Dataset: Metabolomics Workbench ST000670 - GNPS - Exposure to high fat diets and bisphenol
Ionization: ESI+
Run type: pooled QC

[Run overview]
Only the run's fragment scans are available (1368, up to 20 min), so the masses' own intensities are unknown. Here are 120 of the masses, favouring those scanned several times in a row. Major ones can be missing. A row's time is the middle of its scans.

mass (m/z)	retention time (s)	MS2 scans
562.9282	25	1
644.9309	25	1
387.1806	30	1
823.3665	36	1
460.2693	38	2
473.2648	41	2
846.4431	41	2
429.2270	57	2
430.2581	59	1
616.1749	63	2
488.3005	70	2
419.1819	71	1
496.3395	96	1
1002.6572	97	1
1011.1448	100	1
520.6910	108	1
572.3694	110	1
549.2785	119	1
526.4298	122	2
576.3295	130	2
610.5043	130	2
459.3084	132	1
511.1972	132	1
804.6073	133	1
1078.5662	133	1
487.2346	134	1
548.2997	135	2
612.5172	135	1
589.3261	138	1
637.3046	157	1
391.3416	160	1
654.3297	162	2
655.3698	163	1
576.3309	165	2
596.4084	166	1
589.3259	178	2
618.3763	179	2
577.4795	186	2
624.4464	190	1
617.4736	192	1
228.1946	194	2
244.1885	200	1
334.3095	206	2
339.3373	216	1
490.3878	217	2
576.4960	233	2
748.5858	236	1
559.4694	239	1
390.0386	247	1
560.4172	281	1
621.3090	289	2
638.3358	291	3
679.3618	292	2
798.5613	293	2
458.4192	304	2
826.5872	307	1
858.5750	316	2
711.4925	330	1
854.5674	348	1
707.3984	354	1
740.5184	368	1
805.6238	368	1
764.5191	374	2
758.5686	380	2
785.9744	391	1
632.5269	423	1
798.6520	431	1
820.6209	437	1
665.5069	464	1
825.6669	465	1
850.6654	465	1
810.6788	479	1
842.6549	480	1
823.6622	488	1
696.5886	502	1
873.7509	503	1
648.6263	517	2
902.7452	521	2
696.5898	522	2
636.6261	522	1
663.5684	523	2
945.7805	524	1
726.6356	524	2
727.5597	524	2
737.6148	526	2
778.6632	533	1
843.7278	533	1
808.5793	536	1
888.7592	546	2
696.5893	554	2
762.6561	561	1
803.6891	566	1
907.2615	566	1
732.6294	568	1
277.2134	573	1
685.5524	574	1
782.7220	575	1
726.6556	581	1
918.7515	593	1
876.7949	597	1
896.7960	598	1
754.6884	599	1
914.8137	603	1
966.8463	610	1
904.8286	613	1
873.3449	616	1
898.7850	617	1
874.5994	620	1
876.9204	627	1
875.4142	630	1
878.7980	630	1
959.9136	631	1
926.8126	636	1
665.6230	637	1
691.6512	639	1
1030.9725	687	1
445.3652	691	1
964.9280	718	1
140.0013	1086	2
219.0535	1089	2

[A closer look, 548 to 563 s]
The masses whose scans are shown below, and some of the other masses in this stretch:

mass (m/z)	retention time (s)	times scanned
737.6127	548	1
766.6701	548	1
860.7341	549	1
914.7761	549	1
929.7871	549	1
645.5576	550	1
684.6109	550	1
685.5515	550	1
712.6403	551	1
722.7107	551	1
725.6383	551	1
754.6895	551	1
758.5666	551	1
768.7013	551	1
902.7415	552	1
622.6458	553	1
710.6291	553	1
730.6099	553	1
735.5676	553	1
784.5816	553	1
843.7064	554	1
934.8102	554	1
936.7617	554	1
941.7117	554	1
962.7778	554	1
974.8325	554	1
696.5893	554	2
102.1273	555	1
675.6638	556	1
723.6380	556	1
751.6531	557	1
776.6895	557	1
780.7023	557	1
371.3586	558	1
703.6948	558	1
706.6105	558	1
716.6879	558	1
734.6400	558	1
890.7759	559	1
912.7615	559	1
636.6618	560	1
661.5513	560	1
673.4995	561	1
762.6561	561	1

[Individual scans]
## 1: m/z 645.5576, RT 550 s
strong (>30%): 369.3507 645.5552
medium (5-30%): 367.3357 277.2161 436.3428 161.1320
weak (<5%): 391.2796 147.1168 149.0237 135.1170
By mass alone: 161.1320 C12H17+. Candidate ion formulas, none certain: C40H73N2O4+, score 0.09. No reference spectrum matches.

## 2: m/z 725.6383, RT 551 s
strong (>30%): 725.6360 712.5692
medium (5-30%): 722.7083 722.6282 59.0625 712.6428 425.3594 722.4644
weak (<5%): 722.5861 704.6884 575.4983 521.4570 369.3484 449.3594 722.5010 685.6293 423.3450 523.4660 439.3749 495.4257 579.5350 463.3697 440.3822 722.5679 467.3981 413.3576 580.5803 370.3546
Ion formula C43H85N2O6+; adduct and structure open. This ion alone may not settle the call. Much of the strong signal is not assigned to this ion.

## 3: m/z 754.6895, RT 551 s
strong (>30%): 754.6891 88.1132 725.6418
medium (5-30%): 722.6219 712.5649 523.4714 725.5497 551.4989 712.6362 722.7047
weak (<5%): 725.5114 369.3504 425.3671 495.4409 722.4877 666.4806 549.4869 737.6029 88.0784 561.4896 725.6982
Tentative composition C46H92NO6+.

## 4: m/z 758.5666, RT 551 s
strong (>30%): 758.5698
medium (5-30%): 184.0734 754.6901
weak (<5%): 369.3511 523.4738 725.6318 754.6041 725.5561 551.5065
[M+H]+ of PC 34:2, C42H80NO8P (rule-based lipid annotation). Only the total of carbons and double bonds is known.
Peak assignments: 184.0734 C5H15NO4P+; 369.3511 C27H45+; 523.4738 C33H63O4+; 758.5698 C42H81NO8P+ precursor

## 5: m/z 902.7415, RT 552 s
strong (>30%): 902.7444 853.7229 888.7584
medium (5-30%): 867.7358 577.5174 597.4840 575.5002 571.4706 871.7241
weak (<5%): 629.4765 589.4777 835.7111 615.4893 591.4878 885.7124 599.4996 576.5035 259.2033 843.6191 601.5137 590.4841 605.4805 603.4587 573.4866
Tentative composition C55H100NO8+. The call may need more than this one scan.

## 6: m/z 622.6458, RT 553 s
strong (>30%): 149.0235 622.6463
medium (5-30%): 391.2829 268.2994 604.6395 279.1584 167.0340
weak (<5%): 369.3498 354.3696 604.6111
Tentative composition C41H84NO2+. A better scan would help confirm this. Much of the strong signal is not assigned to this ion.

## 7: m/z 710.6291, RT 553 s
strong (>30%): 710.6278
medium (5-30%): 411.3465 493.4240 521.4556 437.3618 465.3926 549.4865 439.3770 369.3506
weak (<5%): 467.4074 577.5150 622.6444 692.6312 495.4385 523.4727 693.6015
Lipid: TG 40:1 (C43H80O6, [M+NH4]+). Sum composition; the individual chains are not resolved.
Peak assignments: 369.3506 C27H45+; 411.3465 C25H47O4+; 437.3618 C27H49O4+; 439.3770 C27H51O4+; 465.3926 C29H53O4+; 467.4074 C29H55O4+; 493.4240 C31H57O4+; 495.4385 C31H59O4+; 521.4556 C33H61O4+ (loss of C10H23NO2); 523.4727 C33H63O4+ (loss of C10H21NO2); 549.4865 C35H65O4+ (loss of C8H19NO2); 693.6015 C43H81O6+ (loss of NH3); 710.6278 C43H84NO6+ precursor

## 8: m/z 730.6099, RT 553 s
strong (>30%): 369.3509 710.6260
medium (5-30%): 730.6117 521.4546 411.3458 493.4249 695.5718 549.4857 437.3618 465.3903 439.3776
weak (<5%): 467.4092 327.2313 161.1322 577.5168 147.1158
Ion formula C49H80NO3+; adduct and structure open. A better scan would help confirm this.

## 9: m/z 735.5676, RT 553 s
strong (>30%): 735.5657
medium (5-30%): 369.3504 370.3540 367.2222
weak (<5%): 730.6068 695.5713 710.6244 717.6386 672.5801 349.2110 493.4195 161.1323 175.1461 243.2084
Probably CE 22:6;O, C49H76O3, as [M+Na]+. This ion alone may not settle the call. Confidence 0.76.

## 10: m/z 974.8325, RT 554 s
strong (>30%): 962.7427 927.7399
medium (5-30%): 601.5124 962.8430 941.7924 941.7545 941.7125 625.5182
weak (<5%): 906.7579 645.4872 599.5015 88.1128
Tentative composition C60H112NO8+. Much of the strong signal is not assigned to this ion.

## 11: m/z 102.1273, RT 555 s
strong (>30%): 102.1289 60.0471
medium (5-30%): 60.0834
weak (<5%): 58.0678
Tentative composition C6H16N+.

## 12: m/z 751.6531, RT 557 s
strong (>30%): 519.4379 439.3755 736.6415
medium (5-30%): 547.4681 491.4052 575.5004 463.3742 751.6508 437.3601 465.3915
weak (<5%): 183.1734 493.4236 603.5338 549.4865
Tentative composition C45H87N2O6+. This ion alone may not settle the call. Confidence 0.89.
Peak assignments: 463.3742 C24H51N2O6+; 491.4052 C26H55N2O6+; 547.4681 C30H63N2O6+; 751.6508 C45H87N2O6+ precursor

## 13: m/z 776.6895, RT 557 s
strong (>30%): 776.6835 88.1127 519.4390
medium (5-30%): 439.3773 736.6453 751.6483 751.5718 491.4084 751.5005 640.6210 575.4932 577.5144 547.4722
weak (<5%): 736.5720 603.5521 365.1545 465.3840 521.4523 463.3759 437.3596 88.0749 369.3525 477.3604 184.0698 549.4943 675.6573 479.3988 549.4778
By mass alone: 88.1127 C5H14N+, 88.0749 C4H10NO+. Formula: undetermined. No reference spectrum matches.

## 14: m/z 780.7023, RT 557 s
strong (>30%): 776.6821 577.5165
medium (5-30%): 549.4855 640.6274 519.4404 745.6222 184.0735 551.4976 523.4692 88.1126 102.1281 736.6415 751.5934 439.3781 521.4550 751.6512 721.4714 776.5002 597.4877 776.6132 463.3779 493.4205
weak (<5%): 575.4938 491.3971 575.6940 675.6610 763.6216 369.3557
Ion formula C48H94NO6+; adduct and structure open. Confidence 0.92. Class: Glycerolipids.
Peak assignments: 439.3781 C27H51O4+; 521.4550 C33H61O4+; 523.4692 C33H63O4+; 549.4855 C35H65O4+; 577.5165 C37H69O4+; 640.6274 C40H82NO4+ (loss of C8H12O2); 736.6415 C45H86NO6+ (loss of C3H8)

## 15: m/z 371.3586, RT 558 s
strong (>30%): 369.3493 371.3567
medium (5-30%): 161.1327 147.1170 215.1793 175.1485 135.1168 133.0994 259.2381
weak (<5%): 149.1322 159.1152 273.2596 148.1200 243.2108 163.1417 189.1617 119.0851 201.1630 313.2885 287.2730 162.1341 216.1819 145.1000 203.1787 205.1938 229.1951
By mass alone: 161.1327 C12H17+, 147.1170 C11H15+, 135.1168 C10H15+. Formula: undetermined. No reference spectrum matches.

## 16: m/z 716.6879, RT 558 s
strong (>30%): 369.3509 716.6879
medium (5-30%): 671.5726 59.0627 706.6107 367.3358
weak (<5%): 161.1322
Candidate ion formulas, none certain: C47H90NO3+, score 0.38. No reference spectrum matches.

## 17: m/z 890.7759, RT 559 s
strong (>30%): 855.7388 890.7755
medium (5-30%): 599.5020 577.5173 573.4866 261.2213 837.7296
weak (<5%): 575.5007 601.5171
Ion formula C55H104NO7+; adduct and structure open.

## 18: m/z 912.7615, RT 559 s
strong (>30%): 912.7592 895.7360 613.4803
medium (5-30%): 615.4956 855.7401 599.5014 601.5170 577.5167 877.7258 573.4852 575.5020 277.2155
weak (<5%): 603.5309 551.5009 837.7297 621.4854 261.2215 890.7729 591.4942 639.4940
Tentative composition C57H102NO7+.
Peak assignments: 277.2155 C18H29O2+; 551.5009 C35H67O4+; 573.4852 C37H65O4+; 575.5020 C37H67O4+; 577.5167 C37H69O4+; 599.5014 C39H67O4+; 601.5170 C39H69O4+; 613.4803 C39H65O5+; 615.4956 C39H67O5+; 837.7297 C55H97O5+ (loss of C2H5NO2); 855.7401 C55H99O6+ (loss of C2H3NO); 877.7258 C57H97O6+ (loss of H2O + NH3); 895.7360 C57H99O7+ (loss of NH3); 912.7592 C57H102NO7+ precursor

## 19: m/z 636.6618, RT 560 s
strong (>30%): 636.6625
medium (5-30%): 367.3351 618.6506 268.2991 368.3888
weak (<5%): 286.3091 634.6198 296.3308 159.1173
Ion formula C42H86NO2+; adduct and structure open. A better scan would help confirm this.

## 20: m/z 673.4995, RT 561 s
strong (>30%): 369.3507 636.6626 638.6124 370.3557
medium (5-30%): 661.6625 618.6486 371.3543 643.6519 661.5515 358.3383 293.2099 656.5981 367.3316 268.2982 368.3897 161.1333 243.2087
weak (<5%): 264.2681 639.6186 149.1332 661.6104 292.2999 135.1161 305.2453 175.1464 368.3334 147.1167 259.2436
Likely inorganic or metal-containing ion. A better scan would help confirm this. Confidence 0.78.

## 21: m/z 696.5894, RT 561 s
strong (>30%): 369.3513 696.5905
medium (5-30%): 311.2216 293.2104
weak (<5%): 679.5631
C45H78NO4+; most likely C45H74O4 as [M+NH4]+. No structure assigned. Confidence 0.99.
Peak assignments: 293.2104 C18H29O3+; 311.2216 C18H31O4+; 369.3513 C27H45+; 679.5631 C45H75O4+ (loss of NH3); 696.5905 C45H78NO4+ precursor

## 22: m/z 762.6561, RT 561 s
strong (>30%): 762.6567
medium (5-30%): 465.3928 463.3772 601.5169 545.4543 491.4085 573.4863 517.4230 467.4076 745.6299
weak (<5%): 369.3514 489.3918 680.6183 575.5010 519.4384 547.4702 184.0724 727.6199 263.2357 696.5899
Lipid: TG 44:3 (C47H84O6, [M+NH4]+).
Peak assignments: 369.3514 C27H45+; 463.3772 C29H51O4+; 465.3928 C29H53O4+; 467.4076 C29H55O4+; 489.3918 C31H53O4+; 491.4085 C31H55O4+; 517.4230 C33H57O4+; 519.4384 C33H59O4+; 545.4543 C35H61O4+; 547.4702 C35H63O4+; 573.4863 C37H65O4+ (loss of C10H23NO2); 575.5010 C37H67O4+ (loss of C10H21NO2); 601.5169 C39H69O4+ (loss of C8H19NO2); 680.6183 C42H82NO5+ (loss of C5H6O); 727.6199 C47H83O5+ (loss of H2O + NH3); 745.6299 C47H85O6+ (loss of NH3); 762.6567 C47H88NO6+ precursor

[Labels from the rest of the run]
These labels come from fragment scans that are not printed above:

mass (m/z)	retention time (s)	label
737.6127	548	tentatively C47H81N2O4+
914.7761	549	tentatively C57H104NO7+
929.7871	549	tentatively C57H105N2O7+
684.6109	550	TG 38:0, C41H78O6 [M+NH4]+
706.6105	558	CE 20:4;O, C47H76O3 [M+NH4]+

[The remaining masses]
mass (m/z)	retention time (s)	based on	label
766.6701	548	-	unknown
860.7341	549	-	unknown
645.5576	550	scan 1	unknown
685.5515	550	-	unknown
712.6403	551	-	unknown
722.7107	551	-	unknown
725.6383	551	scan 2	probably C43H85N2O6+ (the spectrum may be mixed)
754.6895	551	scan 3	tentatively C46H92NO6+
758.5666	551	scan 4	PC 34:2, C42H80NO8P [M+H]+
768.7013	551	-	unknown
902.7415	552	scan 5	tentatively C55H100NO8+
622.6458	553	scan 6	tentatively C41H84NO2+ (the spectrum may be mixed)
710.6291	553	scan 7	TG 40:1, C43H80O6 [M+NH4]+
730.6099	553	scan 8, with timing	probably [M+NH4]+ of the molecule that gives 735.5676 (likely CE 22:6;O)
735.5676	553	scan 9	likely CE 22:6;O, C49H76O3 [M+Na]+
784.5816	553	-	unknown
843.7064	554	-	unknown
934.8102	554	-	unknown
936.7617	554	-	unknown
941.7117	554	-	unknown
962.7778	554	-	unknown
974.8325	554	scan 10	tentatively C60H112NO8+ (the spectrum may be mixed)
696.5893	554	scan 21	probably C45H74O4 [M+NH4]+
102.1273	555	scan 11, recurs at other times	tentatively C6H16N+ (perhaps background, or a peak's tail)
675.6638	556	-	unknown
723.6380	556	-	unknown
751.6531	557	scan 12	tentatively C45H87N2O6+
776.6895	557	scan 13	unknown
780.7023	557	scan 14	C48H94NO6+
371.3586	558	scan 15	unknown
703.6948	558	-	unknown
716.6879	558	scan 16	unknown
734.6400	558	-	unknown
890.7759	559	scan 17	probably C55H104NO7+
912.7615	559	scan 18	tentatively C57H102NO7+
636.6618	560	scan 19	probably C42H86NO2+
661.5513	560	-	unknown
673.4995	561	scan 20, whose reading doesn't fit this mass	unknown
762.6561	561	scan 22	TG 44:3, C47H84O6 [M+NH4]+

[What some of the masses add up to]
- At 553 s, 2 masses probably come from one molecule, likely CE 22:6;O (C49H76O3): 735.5676 [M+Na]+ and 730.6099 [M+NH4]+.